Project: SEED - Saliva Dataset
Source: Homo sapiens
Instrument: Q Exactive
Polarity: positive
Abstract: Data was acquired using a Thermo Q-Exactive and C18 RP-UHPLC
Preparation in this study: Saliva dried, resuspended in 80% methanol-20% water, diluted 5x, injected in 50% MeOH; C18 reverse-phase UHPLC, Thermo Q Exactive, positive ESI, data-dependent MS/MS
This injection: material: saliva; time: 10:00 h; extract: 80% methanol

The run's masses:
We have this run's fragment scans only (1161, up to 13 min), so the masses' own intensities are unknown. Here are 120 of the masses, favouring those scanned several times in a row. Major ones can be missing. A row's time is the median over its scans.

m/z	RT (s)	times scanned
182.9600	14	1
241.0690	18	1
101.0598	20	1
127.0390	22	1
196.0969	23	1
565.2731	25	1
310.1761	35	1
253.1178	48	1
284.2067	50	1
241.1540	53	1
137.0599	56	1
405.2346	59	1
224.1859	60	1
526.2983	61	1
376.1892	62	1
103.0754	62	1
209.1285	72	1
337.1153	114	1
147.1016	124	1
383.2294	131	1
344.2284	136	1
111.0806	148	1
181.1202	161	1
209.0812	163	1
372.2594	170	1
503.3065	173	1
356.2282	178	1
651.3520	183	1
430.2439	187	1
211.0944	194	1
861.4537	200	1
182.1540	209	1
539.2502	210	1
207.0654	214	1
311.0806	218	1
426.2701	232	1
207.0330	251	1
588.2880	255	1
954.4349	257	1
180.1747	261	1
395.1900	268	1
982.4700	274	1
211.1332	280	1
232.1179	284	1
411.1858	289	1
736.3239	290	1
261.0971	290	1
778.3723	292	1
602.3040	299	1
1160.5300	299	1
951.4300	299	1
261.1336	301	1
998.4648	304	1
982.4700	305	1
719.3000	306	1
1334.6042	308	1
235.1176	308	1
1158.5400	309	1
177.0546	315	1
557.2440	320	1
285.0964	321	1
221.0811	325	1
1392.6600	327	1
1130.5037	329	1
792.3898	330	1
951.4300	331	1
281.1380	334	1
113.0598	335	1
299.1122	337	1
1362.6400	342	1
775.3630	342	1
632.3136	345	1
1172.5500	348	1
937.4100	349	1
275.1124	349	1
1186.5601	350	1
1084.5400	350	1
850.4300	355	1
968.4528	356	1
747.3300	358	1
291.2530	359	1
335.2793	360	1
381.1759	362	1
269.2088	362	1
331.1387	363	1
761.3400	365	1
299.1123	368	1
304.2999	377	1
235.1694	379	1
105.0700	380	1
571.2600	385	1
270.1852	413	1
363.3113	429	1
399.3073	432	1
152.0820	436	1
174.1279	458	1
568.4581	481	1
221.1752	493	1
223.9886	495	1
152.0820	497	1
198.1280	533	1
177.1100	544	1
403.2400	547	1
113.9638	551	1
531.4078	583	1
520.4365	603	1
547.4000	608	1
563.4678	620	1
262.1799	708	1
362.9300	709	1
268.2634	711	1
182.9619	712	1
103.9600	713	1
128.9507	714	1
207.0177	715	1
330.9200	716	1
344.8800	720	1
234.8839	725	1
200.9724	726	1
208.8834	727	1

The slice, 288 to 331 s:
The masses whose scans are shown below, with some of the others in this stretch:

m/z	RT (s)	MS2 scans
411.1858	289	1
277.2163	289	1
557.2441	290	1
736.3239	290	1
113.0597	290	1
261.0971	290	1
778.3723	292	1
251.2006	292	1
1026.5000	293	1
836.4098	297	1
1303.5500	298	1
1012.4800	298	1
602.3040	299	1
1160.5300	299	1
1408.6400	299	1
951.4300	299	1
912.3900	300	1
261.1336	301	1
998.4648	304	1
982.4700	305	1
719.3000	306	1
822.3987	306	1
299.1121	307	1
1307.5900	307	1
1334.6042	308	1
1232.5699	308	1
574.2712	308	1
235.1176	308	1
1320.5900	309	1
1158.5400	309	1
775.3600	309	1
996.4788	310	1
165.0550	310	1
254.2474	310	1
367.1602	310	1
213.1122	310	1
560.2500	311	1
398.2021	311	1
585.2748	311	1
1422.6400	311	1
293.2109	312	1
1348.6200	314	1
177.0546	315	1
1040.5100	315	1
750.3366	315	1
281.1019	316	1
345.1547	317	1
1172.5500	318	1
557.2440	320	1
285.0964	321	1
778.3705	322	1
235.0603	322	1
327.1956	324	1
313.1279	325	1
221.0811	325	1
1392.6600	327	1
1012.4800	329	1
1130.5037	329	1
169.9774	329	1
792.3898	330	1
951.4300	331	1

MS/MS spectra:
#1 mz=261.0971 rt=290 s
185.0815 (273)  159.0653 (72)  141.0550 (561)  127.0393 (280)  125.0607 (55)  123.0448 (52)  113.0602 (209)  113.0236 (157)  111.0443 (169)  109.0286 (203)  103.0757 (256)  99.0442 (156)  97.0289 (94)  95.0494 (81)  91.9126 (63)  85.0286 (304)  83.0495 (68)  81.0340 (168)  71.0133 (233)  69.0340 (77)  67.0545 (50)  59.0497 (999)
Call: Composition C11H17O7+; not identified further. Confidence 0.99.
Peak formulas, by exact mass: 59.0497 = C3H7O+; 67.0545 = C5H7+; 69.0340 = C4H5O+; 71.0133 = C3H3O2+; 81.0340 = C5H5O+; 83.0495 = C5H7O+; 85.0286 = C4H5O2+; 95.0494 = C6H7O+; 97.0289 = C5H5O2+; 99.0442 = C5H7O2+; 103.0757 = C5H11O2+; 109.0286 = C6H5O2+; 111.0443 = C6H7O2+; 113.0236 = C5H5O3+; 113.0602 = C6H9O2+; 123.0448 = C7H7O2+; 125.0607 = C7H9O2+; 127.0393 = C6H7O3+; 141.0550 = C7H9O3+; 159.0653 = C7H11O4+; 185.0815 = C9H13O4+ loss of C2H4O3

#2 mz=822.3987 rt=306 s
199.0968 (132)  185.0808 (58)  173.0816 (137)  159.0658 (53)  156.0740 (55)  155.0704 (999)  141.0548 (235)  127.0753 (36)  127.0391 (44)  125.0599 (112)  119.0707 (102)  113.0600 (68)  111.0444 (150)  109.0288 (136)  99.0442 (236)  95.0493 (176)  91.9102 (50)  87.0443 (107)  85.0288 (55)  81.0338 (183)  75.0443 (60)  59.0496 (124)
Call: Low-mass fragments fit 155.0704 C8H11O3+, 141.0548 C7H9O3+, 125.0599 C7H9O2+, 119.0707 C5H11O3+, 113.0600 C6H9O2+, 111.0444 C6H7O2+, 109.0288 C6H5O2+, 99.0442 C5H7O2+, 95.0493 C6H7O+, 87.0443 C4H7O2+, 85.0288 C4H5O2+, 81.0338 C5H5O+, 75.0443 C3H7O2+, 59.0496 C3H7O+.

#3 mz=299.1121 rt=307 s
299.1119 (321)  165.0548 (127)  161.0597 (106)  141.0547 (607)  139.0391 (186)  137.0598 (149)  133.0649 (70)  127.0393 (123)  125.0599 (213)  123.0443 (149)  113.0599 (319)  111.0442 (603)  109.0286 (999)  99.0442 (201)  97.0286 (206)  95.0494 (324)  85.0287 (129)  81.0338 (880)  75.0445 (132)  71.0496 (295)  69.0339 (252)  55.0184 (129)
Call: Tentative composition C14H19O7+. Confidence 0.56.
Peak formulas, by exact mass: 55.0184 = C3H3O+; 69.0339 = C4H5O+; 71.0496 = C4H7O+; 75.0445 = C3H7O2+; 81.0338 = C5H5O+; 85.0287 = C4H5O2+; 95.0494 = C6H7O+; 97.0286 = C5H5O2+; 99.0442 = C5H7O2+; 109.0286 = C6H5O2+; 111.0442 = C6H7O2+; 113.0599 = C6H9O2+; 123.0443 = C7H7O2+; 125.0599 = C7H9O2+; 127.0393 = C6H7O3+; 133.0649 = C9H9O+; 137.0598 = C8H9O2+; 139.0391 = C7H7O3+; 141.0547 = C7H9O3+; 161.0597 = C10H9O2+; 165.0548 = C9H9O3+; 299.1119 = C14H19O7+ precursor

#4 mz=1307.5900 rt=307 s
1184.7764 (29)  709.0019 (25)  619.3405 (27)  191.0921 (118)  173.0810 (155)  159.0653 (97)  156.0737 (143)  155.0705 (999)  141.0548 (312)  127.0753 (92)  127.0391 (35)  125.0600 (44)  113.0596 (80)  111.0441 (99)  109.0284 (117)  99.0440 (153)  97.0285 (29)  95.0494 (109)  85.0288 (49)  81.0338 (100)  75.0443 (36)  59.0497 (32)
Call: Low-mass fragments fit 159.0653 C7H11O4+, 155.0705 C8H11O3+, 141.0548 C7H9O3+, 127.0753 C7H11O2+, 113.0596 C6H9O2+, 111.0441 C6H7O2+, 109.0284 C6H5O2+, 99.0440 C5H7O2+, 95.0494 C6H7O+, 81.0338 C5H5O+.

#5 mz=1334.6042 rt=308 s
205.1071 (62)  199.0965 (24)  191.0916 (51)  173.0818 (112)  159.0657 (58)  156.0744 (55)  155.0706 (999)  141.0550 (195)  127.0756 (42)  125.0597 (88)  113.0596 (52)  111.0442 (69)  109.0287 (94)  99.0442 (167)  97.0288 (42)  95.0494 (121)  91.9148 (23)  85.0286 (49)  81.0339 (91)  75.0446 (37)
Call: Low-mass fragments fit 159.0657 C7H11O4+, 155.0706 C8H11O3+, 141.0550 C7H9O3+, 125.0597 C7H9O2+, 113.0596 C6H9O2+, 111.0442 C6H7O2+, 109.0287 C6H5O2+, 99.0442 C5H7O2+, 95.0494 C6H7O+, 81.0339 C5H5O+.

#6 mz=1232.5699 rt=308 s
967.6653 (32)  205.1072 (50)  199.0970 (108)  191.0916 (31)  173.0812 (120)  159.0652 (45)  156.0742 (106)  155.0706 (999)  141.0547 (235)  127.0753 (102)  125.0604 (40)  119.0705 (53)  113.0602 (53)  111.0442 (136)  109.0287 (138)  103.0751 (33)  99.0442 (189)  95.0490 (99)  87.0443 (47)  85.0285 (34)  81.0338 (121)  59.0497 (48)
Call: Low-mass fragments fit 173.0812 C8H13O4+, 155.0706 C8H11O3+, 141.0547 C7H9O3+, 127.0753 C7H11O2+, 119.0705 C5H11O3+, 113.0602 C6H9O2+, 111.0442 C6H7O2+, 109.0287 C6H5O2+, 99.0442 C5H7O2+, 95.0490 C6H7O+, 81.0338 C5H5O+.

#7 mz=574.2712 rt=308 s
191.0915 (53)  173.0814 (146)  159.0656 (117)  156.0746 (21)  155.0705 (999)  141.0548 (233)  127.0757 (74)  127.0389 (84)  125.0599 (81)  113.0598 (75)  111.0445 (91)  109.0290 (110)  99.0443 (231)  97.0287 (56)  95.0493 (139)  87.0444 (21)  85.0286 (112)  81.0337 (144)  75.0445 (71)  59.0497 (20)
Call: Likely formula C23H40O15 ([M+NH4]+, ion C23H44NO15+). Confidence 0.81.
Peak formulas, by exact mass: 75.0445 = C3H7O2+; 81.0337 = C5H5O+; 85.0286 = C4H5O2+; 95.0493 = C6H7O+; 97.0287 = C5H5O2+; 99.0443 = C5H7O2+; 109.0290 = C6H5O2+; 111.0445 = C6H7O2+; 113.0598 = C6H9O2+; 125.0599 = C7H9O2+; 127.0389 = C6H7O3+; 127.0757 = C7H11O2+; 141.0548 = C7H9O3+; 155.0705 = C8H11O3+; 159.0656 = C7H11O4+; 173.0814 = C8H13O4+; 191.0915 = C8H15O5+

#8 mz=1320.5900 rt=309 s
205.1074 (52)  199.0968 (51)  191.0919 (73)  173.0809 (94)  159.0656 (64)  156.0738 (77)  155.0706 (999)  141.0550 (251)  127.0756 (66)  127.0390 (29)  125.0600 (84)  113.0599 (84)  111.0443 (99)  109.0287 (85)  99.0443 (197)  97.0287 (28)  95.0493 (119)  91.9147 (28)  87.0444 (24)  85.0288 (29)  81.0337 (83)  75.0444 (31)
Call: Low-mass fragments fit 159.0656 C7H11O4+, 155.0706 C8H11O3+, 141.0550 C7H9O3+, 127.0756 C7H11O2+, 125.0600 C7H9O2+, 113.0599 C6H9O2+, 111.0443 C6H7O2+, 109.0287 C6H5O2+, 99.0443 C5H7O2+, 95.0493 C6H7O+, 81.0337 C5H5O+.

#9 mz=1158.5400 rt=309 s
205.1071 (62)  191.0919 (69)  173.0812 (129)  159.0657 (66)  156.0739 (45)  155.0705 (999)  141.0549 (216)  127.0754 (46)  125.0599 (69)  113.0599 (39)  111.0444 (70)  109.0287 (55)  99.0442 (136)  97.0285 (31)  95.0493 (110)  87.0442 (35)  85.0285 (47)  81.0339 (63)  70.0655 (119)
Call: Tentative composition C48H88NO30+. Confidence 0.58.
Peak formulas, by exact mass: 81.0339 = C5H5O+; 85.0285 = C4H5O2+; 95.0493 = C6H7O+; 99.0442 = C5H7O2+; 109.0287 = C6H5O2+; 111.0444 = C6H7O2+; 125.0599 = C7H9O2+; 127.0754 = C7H11O2+; 141.0549 = C7H9O3+; 155.0705 = C8H11O3+; 159.0657 = C7H11O4+; 173.0812 = C8H13O4+; 191.0919 = C8H15O5+; 205.1071 = C9H17O5+

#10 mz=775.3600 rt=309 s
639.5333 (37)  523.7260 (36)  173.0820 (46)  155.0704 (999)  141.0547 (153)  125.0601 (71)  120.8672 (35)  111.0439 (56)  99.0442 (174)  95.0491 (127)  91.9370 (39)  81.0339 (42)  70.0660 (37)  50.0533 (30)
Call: Low-mass fragments fit 155.0704 C8H11O3+, 141.0547 C7H9O3+, 125.0601 C7H9O2+, 111.0439 C6H7O2+, 99.0442 C5H7O2+, 95.0491 C6H7O+.

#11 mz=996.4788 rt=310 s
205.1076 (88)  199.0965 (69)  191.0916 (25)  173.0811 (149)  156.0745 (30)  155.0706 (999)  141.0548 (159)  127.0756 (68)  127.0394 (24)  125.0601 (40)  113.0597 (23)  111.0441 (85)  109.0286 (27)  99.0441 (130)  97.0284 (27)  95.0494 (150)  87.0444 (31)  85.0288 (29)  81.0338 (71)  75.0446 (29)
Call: Low-mass fragments fit 173.0811 C8H13O4+, 155.0706 C8H11O3+, 141.0548 C7H9O3+, 127.0756 C7H11O2+, 111.0441 C6H7O2+, 99.0441 C5H7O2+, 95.0494 C6H7O+, 81.0338 C5H5O+.

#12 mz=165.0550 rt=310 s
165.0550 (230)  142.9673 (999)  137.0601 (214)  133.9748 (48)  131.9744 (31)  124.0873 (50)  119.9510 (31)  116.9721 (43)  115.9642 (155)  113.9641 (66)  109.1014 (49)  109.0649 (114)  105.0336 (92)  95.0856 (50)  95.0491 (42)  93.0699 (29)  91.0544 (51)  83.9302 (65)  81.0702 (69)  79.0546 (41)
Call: Composition C9H9O3+; not identified further. Some main peaks are unassigned, so the spectrum may be mixed.

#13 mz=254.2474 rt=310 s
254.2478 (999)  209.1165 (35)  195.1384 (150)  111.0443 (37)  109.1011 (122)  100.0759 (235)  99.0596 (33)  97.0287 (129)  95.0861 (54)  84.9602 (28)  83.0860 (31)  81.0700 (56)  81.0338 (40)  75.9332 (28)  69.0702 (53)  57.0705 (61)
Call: Composition C16H32NO+; not identified further. This scan alone may not settle the call. Confidence 0.95.
Peak formulas, by exact mass: 57.0705 = C4H9+; 69.0702 = C5H9+; 81.0338 = C5H5O+; 81.0700 = C6H9+; 83.0860 = C6H11+; 95.0861 = C7H11+; 100.0759 = C5H10NO+; 109.1011 = C8H13+; 254.2478 = C16H32NO+ precursor

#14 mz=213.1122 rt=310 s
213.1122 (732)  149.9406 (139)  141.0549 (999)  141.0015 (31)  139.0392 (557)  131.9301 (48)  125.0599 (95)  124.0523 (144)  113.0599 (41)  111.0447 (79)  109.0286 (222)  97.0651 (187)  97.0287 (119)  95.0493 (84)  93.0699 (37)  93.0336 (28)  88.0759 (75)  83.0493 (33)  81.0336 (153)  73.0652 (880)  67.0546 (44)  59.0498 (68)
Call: Likely formula C11H16O4 ([M+H]+, ion C11H17O4+). Confidence 0.84.
Peak formulas, by exact mass: 59.0498 = C3H7O+; 67.0546 = C5H7+; 73.0652 = C4H9O+; 81.0336 = C5H5O+; 95.0493 = C6H7O+; 97.0287 = C5H5O2+; 97.0651 = C6H9O+; 109.0286 = C6H5O2+; 111.0447 = C6H7O2+; 113.0599 = C6H9O2+; 124.0523 = C7H8O2+•; 125.0599 = C7H9O2+ loss of C4H8O2; 139.0392 = C7H7O3+ loss of C4H10O; 141.0549 = C7H9O3+ loss of C4H8O; 213.1122 = C11H17O4+ precursor

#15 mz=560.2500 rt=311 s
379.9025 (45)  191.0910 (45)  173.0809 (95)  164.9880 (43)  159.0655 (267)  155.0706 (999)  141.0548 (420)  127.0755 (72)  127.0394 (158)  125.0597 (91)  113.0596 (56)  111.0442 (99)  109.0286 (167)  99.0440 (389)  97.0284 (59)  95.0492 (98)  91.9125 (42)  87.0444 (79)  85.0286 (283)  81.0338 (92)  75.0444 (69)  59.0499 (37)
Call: Ranked ion formulas (unconfirmed): C29H38NO10+, score 0.83. Top candidate: [M+NH4]+ of C29H34O10. If C29H38NO10+: fragments: 191.0910 C8H15O5+, 173.0809 C8H13O4+, 159.0655 C7H11O4+, 155.0706 C8H11O3+, 141.0548 C7H9O3+, 127.0755 C7H11O2+, 127.0394 C6H7O3+, 125.0597 C7H9O2+, 113.0596 C6H9O2+, 111.0442 C6H7O2+, 109.0286 C6H5O2+, 99.0440 C5H7O2+, 97.0284 C5H5O2+, 95.0492 C6H7O+, 87.0444 C4H7O2+, 85.0286 C4H5O2+, 81.0338 C5H5O+, 75.0444 C3H7O2+.

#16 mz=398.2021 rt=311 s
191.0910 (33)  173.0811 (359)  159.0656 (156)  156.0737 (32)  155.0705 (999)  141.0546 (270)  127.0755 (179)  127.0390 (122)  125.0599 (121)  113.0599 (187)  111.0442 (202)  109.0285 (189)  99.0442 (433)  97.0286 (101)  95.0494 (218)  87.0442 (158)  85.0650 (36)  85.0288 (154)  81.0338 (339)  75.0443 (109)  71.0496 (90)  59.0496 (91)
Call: Likely formula C16H28O10 ([M+NH4]+, ion C16H32NO10+). Confidence 0.82.
Peak formulas, by exact mass: 59.0496 = C3H7O+; 71.0496 = C4H7O+; 75.0443 = C3H7O2+; 81.0338 = C5H5O+; 85.0288 = C4H5O2+; 87.0442 = C4H7O2+; 95.0494 = C6H7O+; 97.0286 = C5H5O2+; 99.0442 = C5H7O2+; 109.0285 = C6H5O2+; 111.0442 = C6H7O2+; 113.0599 = C6H9O2+; 125.0599 = C7H9O2+; 127.0390 = C6H7O3+; 127.0755 = C7H11O2+; 141.0546 = C7H9O3+; 155.0705 = C8H11O3+; 159.0656 = C7H11O4+; 173.0811 = C8H13O4+

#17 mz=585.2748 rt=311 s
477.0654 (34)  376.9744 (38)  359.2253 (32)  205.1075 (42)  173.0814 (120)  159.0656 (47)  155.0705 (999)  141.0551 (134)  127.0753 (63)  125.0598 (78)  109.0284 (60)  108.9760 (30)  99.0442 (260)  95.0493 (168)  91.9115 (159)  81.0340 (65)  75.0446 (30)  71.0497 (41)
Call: Likely formula C25H44O15 ([M+H]+, ion C25H45O15+). Confidence 0.76.
Peak formulas, by exact mass: 71.0497 = C4H7O+; 81.0340 = C5H5O+; 95.0493 = C6H7O+; 99.0442 = C5H7O2+; 109.0284 = C6H5O2+; 125.0598 = C7H9O2+; 127.0753 = C7H11O2+; 141.0551 = C7H9O3+; 155.0705 = C8H11O3+; 159.0656 = C7H11O4+; 173.0814 = C8H13O4+; 205.1075 = C9H17O5+

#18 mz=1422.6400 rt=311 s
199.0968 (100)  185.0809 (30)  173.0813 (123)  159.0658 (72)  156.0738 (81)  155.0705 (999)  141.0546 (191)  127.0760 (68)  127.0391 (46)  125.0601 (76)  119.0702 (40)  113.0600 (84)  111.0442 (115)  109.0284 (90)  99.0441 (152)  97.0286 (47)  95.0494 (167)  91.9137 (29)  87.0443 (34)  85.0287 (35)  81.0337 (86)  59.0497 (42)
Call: Low-mass fragments fit 173.0813 C8H13O4+, 159.0658 C7H11O4+, 155.0705 C8H11O3+, 141.0546 C7H9O3+, 127.0760 C7H11O2+, 125.0601 C7H9O2+, 113.0600 C6H9O2+, 111.0442 C6H7O2+, 109.0284 C6H5O2+, 99.0441 C5H7O2+, 95.0494 C6H7O+, 81.0337 C5H5O+.

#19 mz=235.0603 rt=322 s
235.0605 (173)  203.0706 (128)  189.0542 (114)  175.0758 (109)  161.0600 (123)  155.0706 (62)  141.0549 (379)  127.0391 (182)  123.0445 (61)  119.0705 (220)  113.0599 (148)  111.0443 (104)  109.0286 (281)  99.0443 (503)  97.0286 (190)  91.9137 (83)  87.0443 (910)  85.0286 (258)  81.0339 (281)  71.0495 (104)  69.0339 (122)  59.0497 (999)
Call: Tentative composition C12H11O5+. Confidence 0.81.
Peak formulas, by exact mass: 69.0339 = C4H5O+; 71.0495 = C4H7O+; 81.0339 = C5H5O+; 85.0286 = C4H5O2+; 87.0443 = C4H7O2+; 97.0286 = C5H5O2+; 99.0443 = C5H7O2+; 109.0286 = C6H5O2+; 111.0443 = C6H7O2+; 123.0445 = C7H7O2+; 127.0391 = C6H7O3+; 161.0600 = C10H9O2+ loss of C2H2O3; 189.0542 = C11H9O3+ loss of CH2O2; 235.0605 = C12H11O5+ precursor

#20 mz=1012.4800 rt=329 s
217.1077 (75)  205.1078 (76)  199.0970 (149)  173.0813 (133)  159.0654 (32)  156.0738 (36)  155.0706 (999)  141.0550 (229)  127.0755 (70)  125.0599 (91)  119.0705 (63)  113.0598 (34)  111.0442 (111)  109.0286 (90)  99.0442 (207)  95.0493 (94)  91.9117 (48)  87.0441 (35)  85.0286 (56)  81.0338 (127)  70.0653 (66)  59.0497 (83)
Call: Low-mass fragments fit 173.0813 C8H13O4+, 155.0706 C8H11O3+, 141.0550 C7H9O3+, 127.0755 C7H11O2+, 125.0599 C7H9O2+, 119.0705 C5H11O3+, 111.0442 C6H7O2+, 109.0286 C6H5O2+, 99.0442 C5H7O2+, 95.0493 C6H7O+, 85.0286 C4H5O2+, 81.0338 C5H5O+, 70.0653 C4H8N+, 59.0497 C3H7O+.

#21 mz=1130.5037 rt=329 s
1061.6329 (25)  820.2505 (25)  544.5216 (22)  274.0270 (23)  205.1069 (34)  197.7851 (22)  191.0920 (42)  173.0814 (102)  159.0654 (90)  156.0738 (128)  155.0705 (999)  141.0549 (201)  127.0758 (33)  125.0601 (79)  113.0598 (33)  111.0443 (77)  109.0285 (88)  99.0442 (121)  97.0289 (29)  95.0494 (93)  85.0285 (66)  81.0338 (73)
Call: Tentative composition C46H84NO30+. This ion alone may not settle the call. Confidence 0.83.
Peak formulas, by exact mass: 81.0338 = C5H5O+; 85.0285 = C4H5O2+; 95.0494 = C6H7O+; 99.0442 = C5H7O2+; 109.0285 = C6H5O2+; 111.0443 = C6H7O2+; 125.0601 = C7H9O2+; 141.0549 = C7H9O3+; 155.0705 = C8H11O3+; 159.0654 = C7H11O4+; 173.0814 = C8H13O4+; 191.0920 = C8H15O5+

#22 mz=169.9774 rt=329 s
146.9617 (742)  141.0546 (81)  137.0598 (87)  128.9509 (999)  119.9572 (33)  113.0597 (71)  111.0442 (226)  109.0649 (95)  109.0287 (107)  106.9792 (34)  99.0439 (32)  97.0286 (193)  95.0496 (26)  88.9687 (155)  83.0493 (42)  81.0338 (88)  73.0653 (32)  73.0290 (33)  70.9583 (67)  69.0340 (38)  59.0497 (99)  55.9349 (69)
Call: Likely iron adduct ion: FeC4H6N2O2+. Confidence 0.77.

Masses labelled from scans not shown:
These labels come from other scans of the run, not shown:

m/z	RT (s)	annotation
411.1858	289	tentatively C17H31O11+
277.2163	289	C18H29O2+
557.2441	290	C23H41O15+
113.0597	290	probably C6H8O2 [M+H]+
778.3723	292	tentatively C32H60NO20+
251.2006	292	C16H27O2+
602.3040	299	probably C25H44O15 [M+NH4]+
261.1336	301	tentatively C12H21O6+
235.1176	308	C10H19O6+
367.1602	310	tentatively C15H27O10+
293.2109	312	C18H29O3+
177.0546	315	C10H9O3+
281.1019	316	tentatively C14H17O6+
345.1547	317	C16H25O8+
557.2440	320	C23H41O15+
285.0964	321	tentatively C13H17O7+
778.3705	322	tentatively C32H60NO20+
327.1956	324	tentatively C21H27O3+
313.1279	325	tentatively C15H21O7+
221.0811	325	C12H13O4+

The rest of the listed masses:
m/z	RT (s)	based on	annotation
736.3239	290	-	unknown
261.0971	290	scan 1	C11H17O7+
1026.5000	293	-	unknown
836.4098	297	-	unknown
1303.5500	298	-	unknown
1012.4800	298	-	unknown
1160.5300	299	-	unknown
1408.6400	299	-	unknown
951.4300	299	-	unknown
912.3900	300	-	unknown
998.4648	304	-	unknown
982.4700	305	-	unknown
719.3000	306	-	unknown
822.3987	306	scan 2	unknown
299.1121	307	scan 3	tentatively C14H19O7+
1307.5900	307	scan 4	unknown
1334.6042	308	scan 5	unknown
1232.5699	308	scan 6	unknown
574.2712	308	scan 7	probably C23H40O15 [M+NH4]+
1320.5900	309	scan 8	unknown
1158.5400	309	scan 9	tentatively C48H88NO30+
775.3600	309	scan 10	unknown
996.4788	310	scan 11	unknown
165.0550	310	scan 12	probably C9H9O3+ (the spectrum may be mixed)
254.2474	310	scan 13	probably C16H32NO+
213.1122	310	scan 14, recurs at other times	probably C11H16O4 [M+H]+ (perhaps background, or a peak's tail)
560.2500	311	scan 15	unknown
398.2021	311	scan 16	probably C16H28O10 [M+NH4]+
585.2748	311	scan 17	probably C25H44O15 [M+H]+
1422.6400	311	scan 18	unknown
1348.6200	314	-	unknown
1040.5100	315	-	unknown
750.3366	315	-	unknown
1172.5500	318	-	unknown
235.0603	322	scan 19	tentatively C12H11O5+
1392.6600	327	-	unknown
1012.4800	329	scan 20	unknown
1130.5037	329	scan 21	tentatively C46H84NO30+
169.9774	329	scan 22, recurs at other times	probably an iron adduct ion (perhaps background, or a peak's tail)
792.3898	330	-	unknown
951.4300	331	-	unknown